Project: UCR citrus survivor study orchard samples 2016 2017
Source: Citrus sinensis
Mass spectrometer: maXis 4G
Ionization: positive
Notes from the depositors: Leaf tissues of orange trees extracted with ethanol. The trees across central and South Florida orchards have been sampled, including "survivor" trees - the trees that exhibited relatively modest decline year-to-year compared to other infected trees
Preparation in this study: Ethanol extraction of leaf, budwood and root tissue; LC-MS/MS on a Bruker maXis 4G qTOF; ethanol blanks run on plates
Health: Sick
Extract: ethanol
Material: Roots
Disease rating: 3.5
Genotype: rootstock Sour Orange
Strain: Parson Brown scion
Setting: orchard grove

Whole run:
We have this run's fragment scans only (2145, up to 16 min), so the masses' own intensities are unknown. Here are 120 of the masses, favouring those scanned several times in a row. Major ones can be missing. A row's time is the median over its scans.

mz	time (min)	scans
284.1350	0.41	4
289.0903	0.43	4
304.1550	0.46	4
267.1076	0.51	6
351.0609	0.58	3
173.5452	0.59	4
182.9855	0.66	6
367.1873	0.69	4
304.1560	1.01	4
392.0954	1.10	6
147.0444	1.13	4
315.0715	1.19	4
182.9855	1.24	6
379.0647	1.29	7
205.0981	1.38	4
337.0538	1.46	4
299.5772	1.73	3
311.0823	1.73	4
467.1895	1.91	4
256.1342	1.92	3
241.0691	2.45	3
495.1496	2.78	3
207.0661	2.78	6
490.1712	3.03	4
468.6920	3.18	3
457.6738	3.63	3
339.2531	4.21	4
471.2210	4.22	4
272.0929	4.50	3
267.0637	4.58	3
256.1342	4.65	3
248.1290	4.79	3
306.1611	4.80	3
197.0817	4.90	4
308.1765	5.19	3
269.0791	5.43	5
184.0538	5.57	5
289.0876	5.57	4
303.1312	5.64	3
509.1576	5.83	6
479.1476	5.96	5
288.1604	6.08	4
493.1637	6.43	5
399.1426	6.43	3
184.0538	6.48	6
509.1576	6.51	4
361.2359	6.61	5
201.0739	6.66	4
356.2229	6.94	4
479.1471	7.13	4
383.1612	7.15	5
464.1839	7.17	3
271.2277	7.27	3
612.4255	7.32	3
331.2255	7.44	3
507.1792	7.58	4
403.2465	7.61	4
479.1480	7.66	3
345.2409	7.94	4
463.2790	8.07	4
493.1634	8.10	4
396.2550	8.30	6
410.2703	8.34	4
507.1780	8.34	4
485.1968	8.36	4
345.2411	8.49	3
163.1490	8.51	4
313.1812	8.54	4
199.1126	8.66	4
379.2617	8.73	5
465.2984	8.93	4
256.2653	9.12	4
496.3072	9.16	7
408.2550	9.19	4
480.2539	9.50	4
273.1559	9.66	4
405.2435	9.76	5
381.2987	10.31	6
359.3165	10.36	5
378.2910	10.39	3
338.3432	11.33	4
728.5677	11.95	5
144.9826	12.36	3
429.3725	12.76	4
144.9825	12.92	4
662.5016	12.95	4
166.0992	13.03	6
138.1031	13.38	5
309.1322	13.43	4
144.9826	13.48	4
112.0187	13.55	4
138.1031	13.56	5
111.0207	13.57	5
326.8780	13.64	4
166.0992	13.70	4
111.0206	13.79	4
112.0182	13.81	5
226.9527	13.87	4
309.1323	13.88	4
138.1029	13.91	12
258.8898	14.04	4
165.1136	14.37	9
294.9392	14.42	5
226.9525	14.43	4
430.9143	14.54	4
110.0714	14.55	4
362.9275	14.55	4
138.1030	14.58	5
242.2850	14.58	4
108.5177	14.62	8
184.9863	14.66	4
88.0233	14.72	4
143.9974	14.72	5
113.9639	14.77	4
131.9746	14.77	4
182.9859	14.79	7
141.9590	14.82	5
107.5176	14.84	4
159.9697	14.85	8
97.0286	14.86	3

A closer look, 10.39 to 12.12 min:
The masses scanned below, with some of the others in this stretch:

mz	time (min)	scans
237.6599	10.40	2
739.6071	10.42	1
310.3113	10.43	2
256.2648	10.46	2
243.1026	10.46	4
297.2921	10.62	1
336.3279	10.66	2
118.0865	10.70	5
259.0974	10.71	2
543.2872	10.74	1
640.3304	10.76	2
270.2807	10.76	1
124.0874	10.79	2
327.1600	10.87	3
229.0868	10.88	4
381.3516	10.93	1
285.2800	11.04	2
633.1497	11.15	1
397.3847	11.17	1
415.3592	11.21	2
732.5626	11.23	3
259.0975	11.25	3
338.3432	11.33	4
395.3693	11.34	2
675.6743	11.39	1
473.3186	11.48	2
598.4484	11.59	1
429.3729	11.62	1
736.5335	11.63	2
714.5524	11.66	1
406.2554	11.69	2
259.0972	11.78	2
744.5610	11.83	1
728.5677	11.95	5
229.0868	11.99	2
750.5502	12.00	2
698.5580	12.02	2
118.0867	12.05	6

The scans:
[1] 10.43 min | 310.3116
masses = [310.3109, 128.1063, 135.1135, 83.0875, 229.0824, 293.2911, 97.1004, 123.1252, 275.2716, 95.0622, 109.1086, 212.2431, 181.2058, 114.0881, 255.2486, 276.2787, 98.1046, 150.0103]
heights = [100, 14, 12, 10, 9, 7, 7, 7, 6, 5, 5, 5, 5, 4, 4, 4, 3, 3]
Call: Best ion formula, uncertain: C20H40NO+.

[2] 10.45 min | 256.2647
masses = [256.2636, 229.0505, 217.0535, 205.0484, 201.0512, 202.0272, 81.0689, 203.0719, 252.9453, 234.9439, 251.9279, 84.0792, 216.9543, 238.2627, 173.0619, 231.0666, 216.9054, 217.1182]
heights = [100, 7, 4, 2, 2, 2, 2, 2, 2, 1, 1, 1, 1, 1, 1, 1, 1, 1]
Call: Best ion formula, uncertain: C16H34NO+. A better scan would help confirm this.

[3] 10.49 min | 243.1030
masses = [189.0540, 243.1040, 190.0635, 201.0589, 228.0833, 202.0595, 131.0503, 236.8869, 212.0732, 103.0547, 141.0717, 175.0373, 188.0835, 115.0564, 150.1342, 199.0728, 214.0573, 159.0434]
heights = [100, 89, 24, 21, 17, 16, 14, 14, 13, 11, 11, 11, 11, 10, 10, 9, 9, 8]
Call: Likely formula C15H14O3 ([M+H]+, ion C15H15O3+). Confidence 0.82. Class: Coumarins and derivatives.
Fragment ions: 243.1040: precursor; 189.0540: C11H9O3+ (loss of C4H6); 159.0434: C10H7O2+ (loss of C5H8O); 141.0717: C11H9+; 131.0503: C9H7O+; 103.0547: C8H7+

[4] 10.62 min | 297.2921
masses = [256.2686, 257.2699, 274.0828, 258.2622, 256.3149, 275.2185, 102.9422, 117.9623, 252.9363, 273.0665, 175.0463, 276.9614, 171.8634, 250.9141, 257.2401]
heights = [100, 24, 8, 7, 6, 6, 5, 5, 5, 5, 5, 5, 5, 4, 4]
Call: Best ion formula, uncertain: C18H37N2O+. A better scan would help confirm this. Some main peaks are unassigned, so the spectrum may be mixed.

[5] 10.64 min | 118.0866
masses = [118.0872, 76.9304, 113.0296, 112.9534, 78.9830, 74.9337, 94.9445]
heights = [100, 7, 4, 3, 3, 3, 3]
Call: Best ion formula, uncertain: C5H12NO2+.

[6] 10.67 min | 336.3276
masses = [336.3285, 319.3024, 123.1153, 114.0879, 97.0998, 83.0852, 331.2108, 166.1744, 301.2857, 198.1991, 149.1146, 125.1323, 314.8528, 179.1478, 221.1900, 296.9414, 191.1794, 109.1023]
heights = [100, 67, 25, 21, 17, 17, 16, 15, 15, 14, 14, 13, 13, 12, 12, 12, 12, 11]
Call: Ion formula C22H42NO+; adduct and structure open. A better scan would help confirm this.

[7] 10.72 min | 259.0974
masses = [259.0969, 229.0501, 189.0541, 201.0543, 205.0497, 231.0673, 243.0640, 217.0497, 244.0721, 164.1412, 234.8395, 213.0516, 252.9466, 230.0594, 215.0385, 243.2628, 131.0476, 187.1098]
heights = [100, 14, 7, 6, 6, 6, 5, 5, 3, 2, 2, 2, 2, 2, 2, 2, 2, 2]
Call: Likely formula C15H14O4 ([M+H]+, ion C15H15O4+). Confidence 0.80.
Candidates for C15H14O4 [M+H]+, with the chance of each: Alloxanthoxyletin, COc1cc2oc(=O)ccc2c2c1C=CC(C)(C)O2, p=4%; 3-methoxy-8,8-dimethylpyrano[2,3-f]chromen-2-one, COc1cc2ccc3c(c2oc1=O)C=CC(C)(C)O3, p=4%; 4-methoxy-8,8-dimethylpyrano[2,3-f]chromen-2-one, COc1cc(=O)oc2c3c(ccc12)OC(C)(C)C=C3, p=3%; not listed, p=89%
Fragment ions: 259.0969: precursor; 243.0640: C14H11O4+ (loss of CH4); 231.0673: C13H11O4+ (loss of C2H4); 229.0501: C13H9O4+ (loss of C2H6); 217.0497: C12H9O4+ (loss of C3H6); 205.0497: C11H9O4+ (loss of C4H6); 201.0543: C12H9O3+ (loss of C3H6O); 189.0541: C11H9O3+ (loss of C4H6O)

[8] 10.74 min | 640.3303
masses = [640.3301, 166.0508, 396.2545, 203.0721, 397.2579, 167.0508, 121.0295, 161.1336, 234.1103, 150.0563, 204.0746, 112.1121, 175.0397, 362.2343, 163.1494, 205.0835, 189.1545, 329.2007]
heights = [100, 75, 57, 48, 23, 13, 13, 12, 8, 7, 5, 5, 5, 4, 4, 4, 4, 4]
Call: Low-mass fragments fit 163.1494 C12H19+, 161.1336 C12H17+, 112.1121 C7H14N+.

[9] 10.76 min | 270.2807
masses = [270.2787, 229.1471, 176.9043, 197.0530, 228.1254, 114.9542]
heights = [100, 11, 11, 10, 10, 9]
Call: Best ion formula, uncertain: C17H36NO+. A better scan would help confirm this.

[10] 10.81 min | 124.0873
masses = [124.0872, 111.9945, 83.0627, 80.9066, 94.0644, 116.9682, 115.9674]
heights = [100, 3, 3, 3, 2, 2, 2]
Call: Best ion formula, uncertain: C6H10N3+. A better scan would help confirm this.

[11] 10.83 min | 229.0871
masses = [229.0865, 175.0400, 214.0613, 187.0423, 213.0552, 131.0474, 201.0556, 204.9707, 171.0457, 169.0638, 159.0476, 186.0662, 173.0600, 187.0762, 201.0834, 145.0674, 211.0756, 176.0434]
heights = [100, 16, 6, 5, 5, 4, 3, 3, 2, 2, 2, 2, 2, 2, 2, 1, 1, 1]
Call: Likely formula C14H12O3 ([M+H]+, ion C14H13O3+). Confidence 0.93.
Candidates for C14H12O3 [M+H]+, with the chance of each: Seselin, CC1(C)C=Cc2c(ccc3ccc(=O)oc23)O1, p=18%; Xanthyletin, CC1(C)C=Cc2cc3ccc(=O)oc3cc2O1, p=11%; not listed, p=71%
Fragment ions: 229.0865: precursor; 213.0552: C13H9O3+ (loss of CH4); 211.0756: C14H11O2+ (loss of H2O); 201.0556: C12H9O3+ (loss of C2H4); 187.0762: C12H11O2+ (loss of C2H2O); 175.0400: C10H7O3+ (loss of C4H6); 173.0600: C11H9O2+ (loss of C3H4O); 171.0457: C11H7O2+ (loss of C3H6O); 169.0638: C12H9O+ (loss of C2H4O2)

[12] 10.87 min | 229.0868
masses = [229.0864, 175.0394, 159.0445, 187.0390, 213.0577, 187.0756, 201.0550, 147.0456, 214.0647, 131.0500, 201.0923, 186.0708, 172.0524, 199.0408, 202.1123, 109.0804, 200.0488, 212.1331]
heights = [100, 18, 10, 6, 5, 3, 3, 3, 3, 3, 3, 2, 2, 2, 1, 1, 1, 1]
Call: Likely formula C14H12O3 ([M+H]+, ion C14H13O3+). Confidence 0.92.
Candidates for C14H12O3 [M+H]+, with the chance of each: Seselin, CC1(C)C=Cc2c(ccc3ccc(=O)oc23)O1, p=18%; Xanthyletin, CC1(C)C=Cc2cc3ccc(=O)oc3cc2O1, p=11%; not listed, p=71%
Fragment ions: 229.0864: precursor; 201.0923: C13H13O2+ (loss of CO); 201.0550: C12H9O3+ (loss of C2H4); 199.0408: C12H7O3+ (loss of C2H6); 187.0756: C12H11O2+ (loss of C2H2O); 187.0390: C11H7O3+ (loss of C3H6); 175.0394: C10H7O3+ (loss of C4H6); 159.0445: C10H7O2+ (loss of C4H6O); 147.0456: C9H7O2+ (loss of C5H6O); 131.0500: C9H7O+ (loss of C5H6O2)

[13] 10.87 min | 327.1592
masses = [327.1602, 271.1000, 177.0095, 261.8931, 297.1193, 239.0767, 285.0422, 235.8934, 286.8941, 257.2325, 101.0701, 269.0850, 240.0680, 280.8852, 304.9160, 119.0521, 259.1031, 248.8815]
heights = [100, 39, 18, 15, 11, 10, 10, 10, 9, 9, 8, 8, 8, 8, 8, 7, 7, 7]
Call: Best ion formula, uncertain: C20H23O4+. Some main peaks are unassigned, so the spectrum may be mixed.

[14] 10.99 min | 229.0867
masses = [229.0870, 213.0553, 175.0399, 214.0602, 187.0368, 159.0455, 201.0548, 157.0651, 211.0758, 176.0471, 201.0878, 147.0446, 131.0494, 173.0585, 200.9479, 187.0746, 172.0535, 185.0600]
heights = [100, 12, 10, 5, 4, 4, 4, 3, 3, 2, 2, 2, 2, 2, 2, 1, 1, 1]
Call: Likely formula C14H12O3 ([M+H]+, ion C14H13O3+). Confidence 0.94.
Candidates for C14H12O3 [M+H]+, with the chance of each: Seselin, CC1(C)C=Cc2c(ccc3ccc(=O)oc23)O1, p=19%; Xanthyletin, CC1(C)C=Cc2cc3ccc(=O)oc3cc2O1, p=11%; not listed, p=70%
Fragment ions: 229.0870: precursor; 213.0553: C13H9O3+ (loss of CH4); 211.0758: C14H11O2+ (loss of H2O); 201.0548: C12H9O3+ (loss of C2H4); 187.0746: C12H11O2+ (loss of C2H2O); 185.0600: C12H9O2+ (loss of C2H4O); 175.0399: C10H7O3+ (loss of C4H6); 159.0455: C10H7O2+ (loss of C4H6O); 157.0651: C11H9O+ (loss of C3H4O2); 147.0446: C9H7O2+ (loss of C5H6O); 131.0494: C9H7O+ (loss of C5H6O2)

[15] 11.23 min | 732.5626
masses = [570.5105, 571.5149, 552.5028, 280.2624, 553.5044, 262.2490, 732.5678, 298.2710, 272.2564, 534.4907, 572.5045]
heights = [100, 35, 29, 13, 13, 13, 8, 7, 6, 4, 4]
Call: Likely formula C40H77NO10 ([M+H]+, ion C40H78NO10+). Confidence 0.96. Class: Sphingolipids.
Fragment ions: 732.5678: precursor; 572.5045: C37H66NO3+; 570.5105: C34H68NO5+; 552.5028: C34H66NO4+; 534.4907: C34H64NO3+; 280.2624: C18H34NO+

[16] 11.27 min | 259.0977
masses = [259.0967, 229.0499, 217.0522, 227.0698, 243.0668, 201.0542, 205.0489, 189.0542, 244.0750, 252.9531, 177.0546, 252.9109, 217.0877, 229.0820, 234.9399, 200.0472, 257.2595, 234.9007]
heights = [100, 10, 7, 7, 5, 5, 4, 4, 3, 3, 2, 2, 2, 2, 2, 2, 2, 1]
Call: Ion formula C15H15O4+; adduct and structure open. Confidence 0.94.
Fragment ions: 259.0967: precursor; 243.0668: C14H11O4+ (loss of CH4); 229.0499: C13H9O4+ (loss of C2H6); 227.0698: C14H11O3+ (loss of CH4O); 217.0877: C13H13O3+ (loss of C2H2O); 205.0489: C11H9O4+ (loss of C4H6); 201.0542: C12H9O3+ (loss of C3H6O); 189.0542: C11H9O3+ (loss of C4H6O); 177.0546: C10H9O3+ (loss of C5H6O)

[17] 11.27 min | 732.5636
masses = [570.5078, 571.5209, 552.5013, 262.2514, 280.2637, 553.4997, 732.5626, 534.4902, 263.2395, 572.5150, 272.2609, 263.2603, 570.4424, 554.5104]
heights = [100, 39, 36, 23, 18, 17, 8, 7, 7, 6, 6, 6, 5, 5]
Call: Likely formula C40H77NO10 ([M+H]+, ion C40H78NO10+). Confidence 0.94. Class: Sphingolipids.
Fragment ions: 732.5626: precursor; 570.5078: C34H68NO5+; 570.4424: C32H60NO7+; 553.4997: C38H65O2+; 552.5013: C34H66NO4+; 534.4902: C34H64NO3+; 280.2637: C18H34NO+; 272.2609: C16H34NO2+; 263.2395: C18H31O+; 262.2514: C18H32N+

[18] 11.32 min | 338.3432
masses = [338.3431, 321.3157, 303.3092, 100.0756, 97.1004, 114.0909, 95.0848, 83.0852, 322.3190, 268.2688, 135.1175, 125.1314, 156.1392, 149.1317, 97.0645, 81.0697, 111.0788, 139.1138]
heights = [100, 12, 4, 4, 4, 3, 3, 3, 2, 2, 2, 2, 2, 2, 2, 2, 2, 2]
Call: Likely formula C22H43NO ([M+H]+, ion C22H44NO+). Confidence 0.96. Class: Fatty Acyls.
Fragment ions: 338.3431: precursor; 321.3157: C22H41O+ (loss of NH3); 156.1392: C9H18NO+; 149.1317: C11H17+; 135.1175: C10H15+; 125.1314: C9H17+; 114.0909: C6H12NO+; 100.0756: C5H10NO+; 97.1004: C7H13+; 97.0645: C6H9O+; 95.0848: C7H11+; 83.0852: C6H11+; 81.0697: C6H9+

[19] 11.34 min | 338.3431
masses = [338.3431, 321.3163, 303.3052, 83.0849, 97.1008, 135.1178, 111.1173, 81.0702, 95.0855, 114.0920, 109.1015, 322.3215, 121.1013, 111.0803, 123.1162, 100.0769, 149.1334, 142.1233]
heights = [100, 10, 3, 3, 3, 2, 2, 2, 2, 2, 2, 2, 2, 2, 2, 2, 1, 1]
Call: FA 22:1 amide, C22H43NO, [M+H]+ (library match). Double-bond position and branching are not determined.
Fragment ions: 338.3431: precursor; 321.3163: C22H41O+ (loss of NH3); 303.3052: C22H39+ (loss of H2O + NH3); 149.1334: C11H17+; 142.1233: C8H16NO+; 135.1178: C10H15+; 123.1162: C9H15+; 121.1013: C9H13+; 114.0920: C6H12NO+; 111.1173: C8H15+; 111.0803: C7H11O+; 109.1015: C8H13+; 100.0769: C5H10NO+; 97.1008: C7H13+; 95.0855: C7H11+; 83.0849: C6H11+; 81.0702: C6H9+

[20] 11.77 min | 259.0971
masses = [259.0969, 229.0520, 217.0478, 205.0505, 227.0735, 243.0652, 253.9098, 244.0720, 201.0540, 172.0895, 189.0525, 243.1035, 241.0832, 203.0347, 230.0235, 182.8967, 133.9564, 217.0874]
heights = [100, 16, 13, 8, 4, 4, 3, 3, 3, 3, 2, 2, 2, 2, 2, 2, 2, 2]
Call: Ion formula C15H15O4+; adduct and structure open. Confidence 1.00.
Fragment ions: 259.0969: precursor; 243.0652: C14H11O4+ (loss of CH4); 229.0520: C13H9O4+ (loss of C2H6); 217.0874: C13H13O3+ (loss of C2H2O); 205.0505: C11H9O4+ (loss of C4H6); 203.0347: C11H7O4+ (loss of C4H8); 201.0540: C12H9O3+ (loss of C3H6O)

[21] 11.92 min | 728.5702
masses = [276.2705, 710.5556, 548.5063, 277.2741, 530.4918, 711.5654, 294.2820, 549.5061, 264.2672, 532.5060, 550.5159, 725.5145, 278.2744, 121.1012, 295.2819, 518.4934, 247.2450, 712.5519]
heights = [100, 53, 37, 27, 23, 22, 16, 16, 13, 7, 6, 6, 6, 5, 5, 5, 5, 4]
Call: Lipid HexCer 35:2;O3 (C41H77NO9, [M+H]+); chains and positions are not fixed. Confidence 0.95.
Fragment ions: 710.5556: C41H76NO8+ (loss of H2O); 550.5159: C35H68NO3+; 549.5061: C39H65O+; 548.5063: C35H66NO3+; 532.5060: C35H66NO2+; 518.4934: C34H64NO2+; 294.2820: C19H36NO+; 276.2705: C19H34N+; 264.2672: C18H34N+; 121.1012: C9H13+

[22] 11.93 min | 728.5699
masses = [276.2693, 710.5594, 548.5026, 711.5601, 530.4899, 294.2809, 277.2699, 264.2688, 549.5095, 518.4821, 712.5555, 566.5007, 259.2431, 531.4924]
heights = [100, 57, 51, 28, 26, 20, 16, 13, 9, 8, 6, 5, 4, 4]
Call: Lipid HexCer 35:2;O3 (C41H77NO9, [M+H]+); chains and positions are not fixed. Confidence 0.95.
Fragment ions: 710.5594: C41H76NO8+ (loss of H2O); 548.5026: C35H66NO3+; 518.4821: C30H64NO5+; 294.2809: C19H36NO+; 276.2693: C19H34N+; 264.2688: C18H34N+; 259.2431: C19H31+

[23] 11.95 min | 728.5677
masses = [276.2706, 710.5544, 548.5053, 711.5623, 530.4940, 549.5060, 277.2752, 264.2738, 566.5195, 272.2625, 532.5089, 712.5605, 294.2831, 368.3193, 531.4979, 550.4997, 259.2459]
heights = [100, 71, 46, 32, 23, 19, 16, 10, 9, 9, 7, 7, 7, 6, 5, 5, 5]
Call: Lipid HexCer 35:2;O3 (C41H77NO9, [M+H]+); chains and positions are not fixed. Confidence 0.96.
Fragment ions: 710.5544: C41H76NO8+ (loss of H2O); 566.5195: C35H68NO4+; 550.4997: C38H64NO+; 548.5053: C35H66NO3+; 532.5089: C35H66NO2+; 530.4940: C35H64NO2+; 368.3193: C22H42NO3+; 276.2706: C19H34N+

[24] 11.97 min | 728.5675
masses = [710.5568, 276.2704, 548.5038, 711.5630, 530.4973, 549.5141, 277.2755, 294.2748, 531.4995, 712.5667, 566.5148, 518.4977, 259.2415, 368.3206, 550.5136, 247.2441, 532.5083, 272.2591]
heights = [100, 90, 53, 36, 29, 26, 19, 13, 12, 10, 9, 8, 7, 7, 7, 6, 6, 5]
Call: Lipid HexCer 35:2;O3 (C41H77NO9, [M+H]+); chains and positions are not fixed. Confidence 0.96.
Fragment ions: 710.5568: C41H76NO8+ (loss of H2O); 566.5148: C35H68NO4+; 548.5038: C35H66NO3+; 532.5083: C35H66NO2+; 530.4973: C35H64NO2+; 518.4977: C34H64NO2+; 276.2704: C19H34N+; 272.2591: C16H34NO2+; 259.2415: C19H31+; 247.2441: C18H31+

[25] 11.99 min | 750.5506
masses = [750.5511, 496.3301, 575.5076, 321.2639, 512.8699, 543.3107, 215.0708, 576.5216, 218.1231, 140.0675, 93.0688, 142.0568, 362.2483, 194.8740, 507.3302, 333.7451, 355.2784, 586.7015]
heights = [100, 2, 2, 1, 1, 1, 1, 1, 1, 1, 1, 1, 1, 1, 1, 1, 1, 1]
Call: Appears at about the same time as scan 21, and together they fit one molecule, C41H77NO9, as [M+H]+ there and [M+Na]+ here. Lipid HexCer 35:2;O3 (C41H77NO9, [M+Na]+); chains and positions are not fixed. This ion alone may not settle the call. Confidence 0.91.
Fragment ions: 750.5511: precursor; 576.5216: C33H70NO6+; 507.3302: C27H48NaO7+; 321.2639: C17H37O5+; 215.0708: C13H11O3+; 140.0675: C5H11NNaO2+

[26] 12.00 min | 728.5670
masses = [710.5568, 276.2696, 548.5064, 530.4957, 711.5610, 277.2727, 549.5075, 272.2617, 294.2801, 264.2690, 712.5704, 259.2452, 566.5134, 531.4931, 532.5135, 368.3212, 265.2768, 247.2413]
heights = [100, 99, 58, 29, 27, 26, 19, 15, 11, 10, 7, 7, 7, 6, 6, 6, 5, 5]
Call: Lipid HexCer 35:2;O3 (C41H77NO9, [M+H]+); chains and positions are not fixed. Confidence 0.96.
Fragment ions: 710.5568: C41H76NO8+ (loss of H2O); 566.5134: C35H68NO4+; 548.5064: C35H66NO3+; 532.5135: C35H66NO2+; 531.4931: C39H63+; 530.4957: C35H64NO2+; 294.2801: C19H36NO+; 276.2696: C19H34N+; 264.2690: C18H34N+; 247.2413: C18H31+

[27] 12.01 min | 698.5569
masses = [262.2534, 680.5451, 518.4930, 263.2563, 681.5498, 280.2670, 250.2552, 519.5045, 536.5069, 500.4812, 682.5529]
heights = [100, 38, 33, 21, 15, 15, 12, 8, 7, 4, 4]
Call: Likely formula C40H75NO8 ([M+H]+, ion C40H76NO8+). Confidence 0.95. Class: Sphingolipids.
Fragment ions: 680.5451: C40H74NO7+ (loss of H2O); 536.5069: C34H66NO3+; 518.4930: C34H64NO2+; 262.2534: C18H32N+; 250.2552: C17H32N+

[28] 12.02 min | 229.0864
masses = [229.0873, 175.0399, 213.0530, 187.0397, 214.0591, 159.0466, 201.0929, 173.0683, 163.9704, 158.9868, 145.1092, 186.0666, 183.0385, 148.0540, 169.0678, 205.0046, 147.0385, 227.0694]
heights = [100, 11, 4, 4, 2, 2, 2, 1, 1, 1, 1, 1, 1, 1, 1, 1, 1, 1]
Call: Ion formula C14H13O3+; adduct and structure open. Confidence 1.00. Class: Coumarins and derivatives.
Candidates for C14H12O3 [M+H]+, with the chance of each: Seselin, CC1(C)C=Cc2c(ccc3ccc(=O)oc23)O1, p=9%; angenomalin, C=C(C)C1Cc2c(ccc3ccc(=O)oc23)O1, p=6%; not listed, p=85%
Fragment ions: 229.0873: precursor; 201.0929: C13H13O2+ (loss of CO); 187.0397: C11H7O3+ (loss of C3H6); 175.0399: C10H7O3+ (loss of C4H6)

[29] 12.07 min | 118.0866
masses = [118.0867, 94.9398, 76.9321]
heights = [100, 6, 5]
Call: Best ion formula, uncertain: C5H12NO2+.

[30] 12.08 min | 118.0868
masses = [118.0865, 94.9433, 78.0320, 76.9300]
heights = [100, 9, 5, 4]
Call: Best ion formula, uncertain: C5H12NO2+.

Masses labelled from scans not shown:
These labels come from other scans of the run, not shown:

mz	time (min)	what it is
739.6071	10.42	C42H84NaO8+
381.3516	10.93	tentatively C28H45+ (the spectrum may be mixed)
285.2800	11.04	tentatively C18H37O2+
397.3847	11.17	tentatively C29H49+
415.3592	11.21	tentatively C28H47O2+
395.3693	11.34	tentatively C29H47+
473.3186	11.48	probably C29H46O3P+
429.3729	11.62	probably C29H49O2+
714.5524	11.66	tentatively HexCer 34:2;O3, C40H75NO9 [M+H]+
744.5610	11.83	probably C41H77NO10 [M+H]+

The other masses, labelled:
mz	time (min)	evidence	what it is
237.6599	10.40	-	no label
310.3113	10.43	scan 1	tentatively C20H40NO+
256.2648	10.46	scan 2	tentatively C16H34NO+
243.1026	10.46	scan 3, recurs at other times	probably C15H14O3 [M+H]+ (perhaps background, or a peak's tail)
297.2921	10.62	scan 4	tentatively C18H37N2O+ (the spectrum may be mixed)
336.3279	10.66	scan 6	probably C22H42NO+
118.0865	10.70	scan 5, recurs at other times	tentatively C5H12NO2+ (perhaps background, or a peak's tail)
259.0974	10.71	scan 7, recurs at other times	probably C15H14O4 [M+H]+ (perhaps background, or a peak's tail)
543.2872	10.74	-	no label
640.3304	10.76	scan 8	no label
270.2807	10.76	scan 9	tentatively C17H36NO+
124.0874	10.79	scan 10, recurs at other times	tentatively C6H10N3+ (perhaps background, or a peak's tail)
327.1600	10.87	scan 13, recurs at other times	tentatively C20H23O4+ (the spectrum may be mixed) (perhaps background, or a peak's tail)
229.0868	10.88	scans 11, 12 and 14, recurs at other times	probably C14H12O3 [M+H]+ (perhaps background, or a peak's tail)
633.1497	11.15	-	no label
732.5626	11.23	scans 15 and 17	probably C40H77NO10 [M+H]+
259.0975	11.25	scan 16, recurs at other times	C15H15O4+ (perhaps background, or a peak's tail)
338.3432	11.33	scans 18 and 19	putatively FA 22:1 amide, C22H43NO [M+H]+, usually a lab contaminant
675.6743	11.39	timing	probably [2M+H]+ of the molecule that gives 338.3432 (putatively FA 22:1 amide), usually a lab contaminant
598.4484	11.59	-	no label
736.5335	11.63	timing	probably [M+Na]+ of the molecule that gives 714.5524 (tentatively HexCer 34:2;O3)
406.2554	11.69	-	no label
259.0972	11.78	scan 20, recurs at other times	C15H15O4+ (perhaps background, or a peak's tail)
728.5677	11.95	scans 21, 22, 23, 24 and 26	HexCer 35:2;O3, C41H77NO9 [M+H]+
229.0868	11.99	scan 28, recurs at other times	C14H13O3+ (perhaps background, or a peak's tail)
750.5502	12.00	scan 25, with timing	probably [M+Na]+ of the molecule that gives 728.5677 (HexCer 35:2;O3)
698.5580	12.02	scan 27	probably C40H75NO8 [M+H]+
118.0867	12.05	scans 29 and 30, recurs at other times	tentatively C5H12NO2+ (perhaps background, or a peak's tail)

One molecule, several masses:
- At 11.33 min, 2 masses probably come from one molecule, putatively FA 22:1 amide (C22H43NO), usually a lab contaminant: 338.3432 [M+H]+ and 675.6743 [2M+H]+.
- At 11.66 min, 2 masses probably come from one molecule, tentatively HexCer 34:2;O3 (C40H75NO9): 714.5524 [M+H]+ and 736.5335 [M+Na]+.
- At 11.95 min, 2 masses probably come from one molecule, HexCer 35:2;O3 (C41H77NO9): 728.5677 [M+H]+ and 750.5502 [M+Na]+.